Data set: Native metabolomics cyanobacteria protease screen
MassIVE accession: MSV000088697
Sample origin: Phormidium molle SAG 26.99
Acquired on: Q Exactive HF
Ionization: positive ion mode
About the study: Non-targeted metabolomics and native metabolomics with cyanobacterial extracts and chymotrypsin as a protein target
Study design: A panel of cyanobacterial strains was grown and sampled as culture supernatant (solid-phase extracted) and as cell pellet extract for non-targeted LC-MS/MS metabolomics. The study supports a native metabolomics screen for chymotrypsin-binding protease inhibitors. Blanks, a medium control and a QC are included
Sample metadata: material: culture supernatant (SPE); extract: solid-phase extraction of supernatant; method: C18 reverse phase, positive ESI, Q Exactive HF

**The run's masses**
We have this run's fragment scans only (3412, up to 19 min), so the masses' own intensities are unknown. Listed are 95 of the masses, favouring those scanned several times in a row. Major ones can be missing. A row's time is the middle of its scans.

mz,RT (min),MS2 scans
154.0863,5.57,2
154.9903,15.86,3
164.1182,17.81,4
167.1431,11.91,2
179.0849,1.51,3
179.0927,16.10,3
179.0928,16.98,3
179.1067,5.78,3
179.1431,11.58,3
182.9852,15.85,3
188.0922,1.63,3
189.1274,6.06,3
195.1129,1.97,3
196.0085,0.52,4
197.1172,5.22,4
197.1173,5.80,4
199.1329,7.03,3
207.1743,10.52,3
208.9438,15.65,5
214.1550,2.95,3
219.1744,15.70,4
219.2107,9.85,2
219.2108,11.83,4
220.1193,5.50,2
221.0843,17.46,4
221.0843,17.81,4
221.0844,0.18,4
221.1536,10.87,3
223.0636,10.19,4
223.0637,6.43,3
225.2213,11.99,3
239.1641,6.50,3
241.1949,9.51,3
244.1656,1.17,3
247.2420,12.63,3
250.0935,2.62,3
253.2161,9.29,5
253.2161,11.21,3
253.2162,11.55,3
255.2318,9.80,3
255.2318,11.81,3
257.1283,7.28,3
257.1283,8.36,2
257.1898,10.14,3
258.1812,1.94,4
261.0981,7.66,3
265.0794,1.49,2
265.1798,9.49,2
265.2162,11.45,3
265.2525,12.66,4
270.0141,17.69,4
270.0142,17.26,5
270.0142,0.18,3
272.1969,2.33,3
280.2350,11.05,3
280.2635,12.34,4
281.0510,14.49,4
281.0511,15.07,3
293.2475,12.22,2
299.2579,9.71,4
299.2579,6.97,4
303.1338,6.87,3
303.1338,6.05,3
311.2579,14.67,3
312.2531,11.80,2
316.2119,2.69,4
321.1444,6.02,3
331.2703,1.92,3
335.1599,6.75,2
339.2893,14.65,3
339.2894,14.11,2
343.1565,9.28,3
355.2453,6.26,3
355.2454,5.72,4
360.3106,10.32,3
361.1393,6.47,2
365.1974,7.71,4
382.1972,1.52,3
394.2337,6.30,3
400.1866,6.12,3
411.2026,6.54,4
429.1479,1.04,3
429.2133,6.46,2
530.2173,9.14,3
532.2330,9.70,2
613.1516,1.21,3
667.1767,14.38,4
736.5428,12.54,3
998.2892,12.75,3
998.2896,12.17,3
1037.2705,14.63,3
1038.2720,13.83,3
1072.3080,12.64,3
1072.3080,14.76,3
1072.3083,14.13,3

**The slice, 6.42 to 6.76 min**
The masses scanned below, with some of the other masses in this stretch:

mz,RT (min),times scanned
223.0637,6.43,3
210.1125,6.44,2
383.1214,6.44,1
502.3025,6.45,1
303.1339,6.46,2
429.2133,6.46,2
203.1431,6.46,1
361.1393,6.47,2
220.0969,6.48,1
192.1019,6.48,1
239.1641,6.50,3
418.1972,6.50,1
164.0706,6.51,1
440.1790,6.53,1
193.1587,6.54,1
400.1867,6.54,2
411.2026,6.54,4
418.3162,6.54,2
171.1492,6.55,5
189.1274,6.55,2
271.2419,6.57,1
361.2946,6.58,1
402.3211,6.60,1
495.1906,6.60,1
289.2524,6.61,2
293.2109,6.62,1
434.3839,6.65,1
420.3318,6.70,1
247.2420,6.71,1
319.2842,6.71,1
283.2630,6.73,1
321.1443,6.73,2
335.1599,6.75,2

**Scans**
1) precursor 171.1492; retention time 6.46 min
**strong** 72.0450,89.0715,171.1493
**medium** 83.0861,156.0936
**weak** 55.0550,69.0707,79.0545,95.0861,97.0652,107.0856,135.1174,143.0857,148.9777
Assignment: Ion C9H19N2O+, likely [M+H]+ of C9H18N2O; structure open.
Ranked candidates for C9H18N2O [M+H]+:
- 3-Cyclohexyl-1,1-dimethylurea, CN(C)C(=O)NC1CCCCC1 (0.28)
- none of these (0.72)
Assigned peaks:
- 171.1493 C9H19N2O+ precursor
- 89.0715 C3H9N2O+
- 83.0861 C6H11+
- 72.0450 C3H6NO+
- 55.0550 C4H7+

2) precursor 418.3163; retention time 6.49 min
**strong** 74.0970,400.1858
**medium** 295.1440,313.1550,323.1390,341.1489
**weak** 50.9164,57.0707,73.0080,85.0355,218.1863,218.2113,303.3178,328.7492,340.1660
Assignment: Ion formula probably C22H44NO6+. Much of the strong signal is not assigned to this ion.

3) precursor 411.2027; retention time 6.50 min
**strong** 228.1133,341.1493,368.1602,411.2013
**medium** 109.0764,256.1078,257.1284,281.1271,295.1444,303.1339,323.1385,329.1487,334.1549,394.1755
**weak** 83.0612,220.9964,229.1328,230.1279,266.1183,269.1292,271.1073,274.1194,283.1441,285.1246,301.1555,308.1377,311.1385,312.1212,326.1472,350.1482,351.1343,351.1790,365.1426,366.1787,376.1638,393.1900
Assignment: Ion C22H27N4O4+, likely [M+H]+ of C22H26N4O4; structure open.

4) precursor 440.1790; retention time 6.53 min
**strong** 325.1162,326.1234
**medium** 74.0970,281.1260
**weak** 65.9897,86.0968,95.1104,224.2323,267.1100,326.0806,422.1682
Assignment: Ion C21H25F3N3O4+, likely [M+H]+ of C21H24F3N3O4; structure open.
Ranked candidates for C21H24F3N3O4 [M+H]+:
- Lascufloxacin, COc1c(N2CC(F)C(CNC3CC3)C2)c(F)cc2c(=O)c(C(=O)O)cn(CCF)c12 (0.50)
- none of these (0.50)
Assigned peaks:
- 326.1234 C19H16F2N2O+•
- 281.1260 C15H16F3N2+
- 86.0968 C5H12N+
- 74.0970 C4H12N+

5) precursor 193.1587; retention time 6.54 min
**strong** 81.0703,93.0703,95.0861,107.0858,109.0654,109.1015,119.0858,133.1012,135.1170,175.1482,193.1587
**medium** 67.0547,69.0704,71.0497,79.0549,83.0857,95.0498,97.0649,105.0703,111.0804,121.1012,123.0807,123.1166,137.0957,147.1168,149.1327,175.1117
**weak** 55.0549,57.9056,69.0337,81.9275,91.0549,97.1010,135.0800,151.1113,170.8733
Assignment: The ion is C13H21O+.
Ranked candidates for C13H20O [M+H]+:
- Ionone, CC(=O)C=CC1C(C)=CCCC1(C)C (0.12)
- none of these (0.88)
Assigned peaks:
- 193.1587 C13H21O+ precursor
- 175.1482 C13H19+
- 151.1113 C10H15O+
- 149.1327 C11H17+
- 147.1168 C11H15+
- 137.0957 C9H13O+
- 135.1170 C10H15+
- 135.0800 C9H11O+
- 133.1012 C10H13+
- 123.1166 C9H15+
- 123.0807 C8H11O+
- 121.1012 C9H13+
- 119.0858 C9H11+
- 111.0804 C7H11O+
- 109.1015 C8H13+
- 109.0654 C7H9O+
- 107.0858 C8H11+
- 105.0703 C8H9+
- 97.1010 C7H13+
- 97.0649 C6H9O+
- 95.0861 C7H11+
- 95.0498 C6H7O+
- 93.0703 C7H9+
- 91.0549 C7H7+
- 83.0857 C6H11+
- 81.0703 C6H9+
- 79.0549 C6H7+
- 71.0497 C4H7O+
- 69.0704 C5H9+
- 69.0337 C4H5O+
- 67.0547 C5H7+
- 55.0549 C4H7+

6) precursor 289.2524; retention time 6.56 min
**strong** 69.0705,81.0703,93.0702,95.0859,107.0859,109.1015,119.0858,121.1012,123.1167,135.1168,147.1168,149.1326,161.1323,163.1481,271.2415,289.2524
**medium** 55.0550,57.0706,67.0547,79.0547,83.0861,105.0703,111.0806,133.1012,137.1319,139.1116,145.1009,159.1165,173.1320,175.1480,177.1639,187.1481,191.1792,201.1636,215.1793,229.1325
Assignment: The ion is C20H33O+.
Assigned peaks:
- 289.2524 C20H33O+ precursor
- 215.1793 C16H23+
- 201.1636 C15H21+
- 191.1792 C14H23+
- 187.1481 C14H19+
- 177.1639 C13H21+
- 175.1480 C13H19+
- 173.1320 C13H17+
- 163.1481 C12H19+
- 161.1323 C12H17+
- 159.1165 C12H15+
- 149.1326 C11H17+
- 147.1168 C11H15+
- 145.1009 C11H13+
- 139.1116 C9H15O+
- 137.1319 C10H17+
- 135.1168 C10H15+
- 133.1012 C10H13+
- 123.1167 C9H15+
- 121.1012 C9H13+
- 119.0858 C9H11+
- 111.0806 C7H11O+
- 109.1015 C8H13+
- 107.0859 C8H11+
- 105.0703 C8H9+
- 95.0859 C7H11+
- 93.0702 C7H9+
- 83.0861 C6H11+
- 81.0703 C6H9+
- 79.0547 C6H7+
- 69.0705 C5H9+
- 67.0547 C5H7+
- 57.0706 C4H9+
- 55.0550 C4H7+

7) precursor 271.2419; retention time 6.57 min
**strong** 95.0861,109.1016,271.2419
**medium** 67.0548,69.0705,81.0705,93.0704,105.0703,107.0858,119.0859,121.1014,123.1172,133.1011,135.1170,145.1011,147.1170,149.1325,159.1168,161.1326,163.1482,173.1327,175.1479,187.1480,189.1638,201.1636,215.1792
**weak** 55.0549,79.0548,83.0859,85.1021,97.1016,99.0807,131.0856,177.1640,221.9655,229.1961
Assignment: The ion is C20H31+.
Assigned peaks:
- 271.2419 C20H31+ precursor
- 229.1961 C17H25+
- 215.1792 C16H23+
- 201.1636 C15H21+
- 189.1638 C14H21+
- 187.1480 C14H19+
- 177.1640 C13H21+
- 175.1479 C13H19+
- 173.1327 C13H17+
- 163.1482 C12H19+
- 161.1326 C12H17+
- 159.1168 C12H15+
- 149.1325 C11H17+
- 147.1170 C11H15+
- 145.1011 C11H13+
- 135.1170 C10H15+
- 133.1011 C10H13+
- 131.0856 C10H11+
- 123.1172 C9H15+
- 121.1014 C9H13+
- 119.0859 C9H11+
- 109.1016 C8H13+
- 107.0858 C8H11+
- 105.0703 C8H9+
- 97.1016 C7H13+
- 95.0861 C7H11+
- 93.0704 C7H9+
- 85.1021 C6H13+
- 83.0859 C6H11+
- 81.0705 C6H9+
- 79.0548 C6H7+
- 69.0705 C5H9+
- 67.0548 C5H7+
- 55.0549 C4H7+

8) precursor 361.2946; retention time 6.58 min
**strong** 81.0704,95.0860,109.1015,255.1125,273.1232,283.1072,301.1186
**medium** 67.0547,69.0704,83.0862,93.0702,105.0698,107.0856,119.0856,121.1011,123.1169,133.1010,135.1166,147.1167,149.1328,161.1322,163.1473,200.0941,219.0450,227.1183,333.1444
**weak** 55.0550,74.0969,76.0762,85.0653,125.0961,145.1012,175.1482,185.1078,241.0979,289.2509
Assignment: Ion formula probably C20H41O5+. This spectrum alone may not be enough to confirm it.
Assigned peaks:
- 175.1482 C13H19+
- 161.1322 C12H17+
- 149.1328 C11H17+
- 147.1167 C11H15+
- 145.1012 C11H13+
- 135.1166 C10H15+
- 133.1010 C10H13+
- 125.0961 C8H13O+
- 123.1169 C9H15+
- 121.1011 C9H13+
- 119.0856 C9H11+
- 109.1015 C8H13+
- 107.0856 C8H11+
- 105.0698 C8H9+
- 95.0860 C7H11+
- 93.0702 C7H9+
- 85.0653 C5H9O+
- 83.0862 C6H11+
- 81.0704 C6H9+
- 69.0704 C5H9+
- 67.0547 C5H7+
- 55.0550 C4H7+

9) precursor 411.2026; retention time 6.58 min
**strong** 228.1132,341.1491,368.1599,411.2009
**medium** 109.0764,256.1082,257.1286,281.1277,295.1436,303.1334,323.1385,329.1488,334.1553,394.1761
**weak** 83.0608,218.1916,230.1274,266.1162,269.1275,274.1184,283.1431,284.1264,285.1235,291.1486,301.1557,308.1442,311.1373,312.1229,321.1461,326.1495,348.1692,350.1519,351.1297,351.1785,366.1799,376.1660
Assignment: Ion C22H27N4O4+, likely [M+H]+ of C22H26N4O4; structure open.

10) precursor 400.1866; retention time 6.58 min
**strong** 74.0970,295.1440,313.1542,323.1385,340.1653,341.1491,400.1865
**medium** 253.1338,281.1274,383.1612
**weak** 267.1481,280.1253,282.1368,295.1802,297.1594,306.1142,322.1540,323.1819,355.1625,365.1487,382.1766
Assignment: The ion is C21H26N3O5+.

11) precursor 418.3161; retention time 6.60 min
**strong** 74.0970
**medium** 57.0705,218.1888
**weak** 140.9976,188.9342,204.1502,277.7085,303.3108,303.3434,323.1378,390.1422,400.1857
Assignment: Fragments with one fitting formula: 74.0970 C4H12N+. Tentative formulas, best first: C22H44NO6+, score 0.27. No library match.

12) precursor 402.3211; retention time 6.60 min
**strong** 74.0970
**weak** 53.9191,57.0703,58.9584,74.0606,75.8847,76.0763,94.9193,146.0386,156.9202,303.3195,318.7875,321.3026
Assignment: Ion formula probably C22H44NO5+.
Assigned peaks:
- 76.0763 C3H10NO+
- 74.0970 C4H12N+
- 74.0606 C3H8NO+
- 57.0703 C4H9+

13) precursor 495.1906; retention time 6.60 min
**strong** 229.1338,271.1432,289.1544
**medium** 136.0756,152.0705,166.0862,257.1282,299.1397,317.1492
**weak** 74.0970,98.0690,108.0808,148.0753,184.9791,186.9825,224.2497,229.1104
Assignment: [M+H]+ of C22H30N4O7S; a weak lead is Olgotrelvir, CC(C)CC(NC(=O)c1cc2ccccc2[nH]1)C(=O)NC(CC1CCNC1=O)C(O)S(=O)(=O)O or something close to it.
Assigned peaks:
- 289.1544 C16H21N2O3+
- 229.1338 C14H17N2O+
- 166.0862 C9H12NO2+
- 152.0705 C8H10NO2+
- 148.0753 C9H10NO+
- 136.0756 C8H10NO+
- 108.0808 C7H10N+
- 74.0970 C4H12N+

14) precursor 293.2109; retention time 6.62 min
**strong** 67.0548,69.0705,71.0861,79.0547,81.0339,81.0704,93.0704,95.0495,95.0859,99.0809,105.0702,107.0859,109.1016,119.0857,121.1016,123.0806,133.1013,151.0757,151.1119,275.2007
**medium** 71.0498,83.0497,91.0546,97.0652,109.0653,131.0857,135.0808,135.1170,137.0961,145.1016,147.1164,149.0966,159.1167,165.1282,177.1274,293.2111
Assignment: The ion is C18H29O3+. Class: Fatty Acyls.
Assigned peaks:
- 293.2111 C18H29O3+ precursor
- 275.2007 C18H27O2+
- 177.1274 C12H17O+
- 165.1282 C11H17O+
- 159.1167 C12H15+
- 151.1119 C10H15O+
- 151.0757 C9H11O2+
- 149.0966 C10H13O+
- 147.1164 C11H15+
- 145.1016 C11H13+
- 137.0961 C9H13O+
- 135.1170 C10H15+
- 135.0808 C9H11O+
- 133.1013 C10H13+
- 131.0857 C10H11+
- 123.0806 C8H11O+
- 121.1016 C9H13+
- 119.0857 C9H11+
- 109.1016 C8H13+
- 109.0653 C7H9O+
- 107.0859 C8H11+
- 105.0702 C8H9+
- 99.0809 C6H11O+
- 97.0652 C6H9O+
- 95.0859 C7H11+
- 95.0495 C6H7O+
- 93.0704 C7H9+
- 91.0546 C7H7+
- 83.0497 C5H7O+
- 81.0704 C6H9+
- 81.0339 C5H5O+
- 79.0547 C6H7+
- 71.0861 C5H11+
- 71.0498 C4H7O+
- 69.0705 C5H9+
- 67.0548 C5H7+

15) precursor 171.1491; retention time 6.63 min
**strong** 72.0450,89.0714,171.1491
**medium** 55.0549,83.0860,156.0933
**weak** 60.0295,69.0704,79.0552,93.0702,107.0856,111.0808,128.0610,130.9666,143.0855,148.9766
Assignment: Ion C9H19N2O+, likely [M+H]+ of C9H18N2O; structure open.
Ranked candidates for C9H18N2O [M+H]+:
- 3-Cyclohexyl-1,1-dimethylurea, CN(C)C(=O)NC1CCCCC1 (0.28)
- none of these (0.72)
Assigned peaks:
- 171.1491 C9H19N2O+ precursor
- 89.0714 C3H9N2O+
- 83.0860 C6H11+
- 72.0450 C3H6NO+
- 55.0549 C4H7+

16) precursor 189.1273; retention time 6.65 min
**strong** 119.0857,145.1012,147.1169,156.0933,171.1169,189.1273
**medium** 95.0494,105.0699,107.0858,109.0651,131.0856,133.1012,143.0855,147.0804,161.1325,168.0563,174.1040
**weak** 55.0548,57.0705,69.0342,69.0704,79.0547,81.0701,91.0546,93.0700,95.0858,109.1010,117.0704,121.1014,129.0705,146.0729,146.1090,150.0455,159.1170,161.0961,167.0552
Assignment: The ion is C13H17O+.
Assigned peaks:
- 189.1273 C13H17O+ precursor
- 174.1040 C12H14O+•
- 171.1169 C13H15+
- 161.1325 C12H17+
- 161.0961 C11H13O+
- 159.1170 C12H15+
- 156.0933 C12H12+•
- 147.1169 C11H15+
- 147.0804 C10H11O+
- 145.1012 C11H13+
- 143.0855 C11H11+
- 133.1012 C10H13+
- 131.0856 C10H11+
- 129.0705 C10H9+
- 121.1014 C9H13+
- 119.0857 C9H11+
- 117.0704 C9H9+
- 109.1010 C8H13+
- 109.0651 C7H9O+
- 107.0858 C8H11+
- 105.0699 C8H9+
- 95.0858 C7H11+
- 95.0494 C6H7O+
- 93.0700 C7H9+
- 91.0546 C7H7+
- 81.0701 C6H9+
- 79.0547 C6H7+
- 69.0704 C5H9+
- 69.0342 C4H5O+
- 57.0705 C4H9+
- 55.0548 C4H7+

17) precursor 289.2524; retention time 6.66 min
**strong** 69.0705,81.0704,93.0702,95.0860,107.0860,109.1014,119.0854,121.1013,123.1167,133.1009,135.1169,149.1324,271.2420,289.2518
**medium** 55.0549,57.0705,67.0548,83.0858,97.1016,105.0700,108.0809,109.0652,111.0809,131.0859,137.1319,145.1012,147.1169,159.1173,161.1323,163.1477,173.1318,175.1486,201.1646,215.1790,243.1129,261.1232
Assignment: The ion is C20H33O+.
Assigned peaks:
- 289.2518 C20H33O+ precursor
- 271.2420 C20H31+
- 201.1646 C15H21+
- 175.1486 C13H19+
- 163.1477 C12H19+
- 161.1323 C12H17+
- 159.1173 C12H15+
- 149.1324 C11H17+
- 147.1169 C11H15+
- 145.1012 C11H13+
- 137.1319 C10H17+
- 135.1169 C10H15+
- 133.1009 C10H13+
- 131.0859 C10H11+
- 123.1167 C9H15+
- 121.1013 C9H13+
- 119.0854 C9H11+
- 111.0809 C7H11O+
- 109.1014 C8H13+
- 109.0652 C7H9O+
- 107.0860 C8H11+
- 105.0700 C8H9+
- 97.1016 C7H13+
- 95.0860 C7H11+
- 93.0702 C7H9+
- 83.0858 C6H11+
- 81.0704 C6H9+
- 69.0705 C5H9+
- 67.0548 C5H7+
- 57.0705 C4H9+
- 55.0549 C4H7+

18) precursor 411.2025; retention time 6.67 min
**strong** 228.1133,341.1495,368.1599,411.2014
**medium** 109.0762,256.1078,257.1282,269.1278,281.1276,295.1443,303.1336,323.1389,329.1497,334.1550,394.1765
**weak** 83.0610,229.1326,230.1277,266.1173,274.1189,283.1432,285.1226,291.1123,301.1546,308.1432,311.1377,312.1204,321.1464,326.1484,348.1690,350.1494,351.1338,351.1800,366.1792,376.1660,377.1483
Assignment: Ion C22H27N4O4+, likely [M+H]+ of C22H26N4O4; structure open.
Assigned peaks:
- 411.2014 C22H27N4O4+ precursor
- 394.1765 C22H24N3O4+
- 376.1660 C22H22N3O3+
- 341.1495 C19H21N2O4+
- 334.1550 C20H20N3O2+
- 329.1497 C18H21N2O4+
- 323.1389 C19H19N2O3+
- 301.1546 C17H21N2O3+
- 295.1443 C18H19N2O2+
- 274.1189 C14H16N3O3+
- 257.1282 C15H17N2O2+
- 256.1078 C14H14N3O2+
- 228.1133 C13H14N3O+
- 109.0762 C6H9N2+
- 83.0610 C4H7N2+

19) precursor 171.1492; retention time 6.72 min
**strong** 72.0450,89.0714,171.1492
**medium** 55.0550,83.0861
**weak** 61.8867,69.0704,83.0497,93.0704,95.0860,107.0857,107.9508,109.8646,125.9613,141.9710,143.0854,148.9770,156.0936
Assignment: Ion C9H19N2O+, likely [M+H]+ of C9H18N2O; structure open.
Ranked candidates for C9H18N2O [M+H]+:
- 3-Cyclohexyl-1,1-dimethylurea, CN(C)C(=O)NC1CCCCC1 (0.28)
- none of these (0.72)
Assigned peaks:
- 171.1492 C9H19N2O+ precursor
- 89.0714 C3H9N2O+
- 83.0861 C6H11+
- 72.0450 C3H6NO+
- 55.0550 C4H7+

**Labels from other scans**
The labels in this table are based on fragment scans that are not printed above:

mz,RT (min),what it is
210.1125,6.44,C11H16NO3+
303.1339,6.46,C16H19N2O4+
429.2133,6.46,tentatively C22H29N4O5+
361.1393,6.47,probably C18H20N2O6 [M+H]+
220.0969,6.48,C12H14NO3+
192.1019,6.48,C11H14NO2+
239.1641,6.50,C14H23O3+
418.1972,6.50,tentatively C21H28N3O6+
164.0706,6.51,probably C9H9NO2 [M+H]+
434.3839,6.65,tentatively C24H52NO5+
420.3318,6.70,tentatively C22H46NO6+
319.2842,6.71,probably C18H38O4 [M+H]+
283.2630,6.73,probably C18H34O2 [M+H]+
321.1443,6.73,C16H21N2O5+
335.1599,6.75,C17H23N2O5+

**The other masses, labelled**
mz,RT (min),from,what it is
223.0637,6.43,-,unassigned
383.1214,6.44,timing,probably [M+Na]+ of the molecule that gives 361.1393 (C18H20N2O6)
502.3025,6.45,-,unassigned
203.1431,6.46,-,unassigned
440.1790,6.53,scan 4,probably C21H24F3N3O4 [M+H]+
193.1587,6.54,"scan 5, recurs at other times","C13H21O+ (perhaps background, or a peak's tail)"
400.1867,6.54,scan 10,probably C21H26N3O5+
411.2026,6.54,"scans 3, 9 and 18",probably C22H26N4O4 [M+H]+
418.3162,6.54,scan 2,tentatively C22H44NO6+ (the spectrum may be mixed)
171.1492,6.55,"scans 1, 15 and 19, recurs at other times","probably C9H18N2O [M+H]+ (perhaps background, or a peak's tail)"
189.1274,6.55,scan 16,C13H17O+
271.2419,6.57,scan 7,C20H31+
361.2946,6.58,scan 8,tentatively C20H41O5+
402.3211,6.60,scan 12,tentatively C22H44NO5+
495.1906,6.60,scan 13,"tentatively Olgotrelvir or an isomer, C22H30N4O7S [M+H]+"
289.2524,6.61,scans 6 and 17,C20H33O+
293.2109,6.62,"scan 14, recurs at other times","C18H29O3+ (perhaps background, or a peak's tail)"
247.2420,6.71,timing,probably [M+H-2H2O]+ of the molecule that gives 283.2630 (C18H34O2)

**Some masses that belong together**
- At 6.47 min, 2 masses probably come from one molecule, C18H20N2O6: 361.1393 [M+H]+ and 383.1214 [M+Na]+.
- At 6.73 min, 2 masses probably come from one molecule, C18H34O2: 283.2630 [M+H]+ and 247.2420 [M+H-2H2O]+.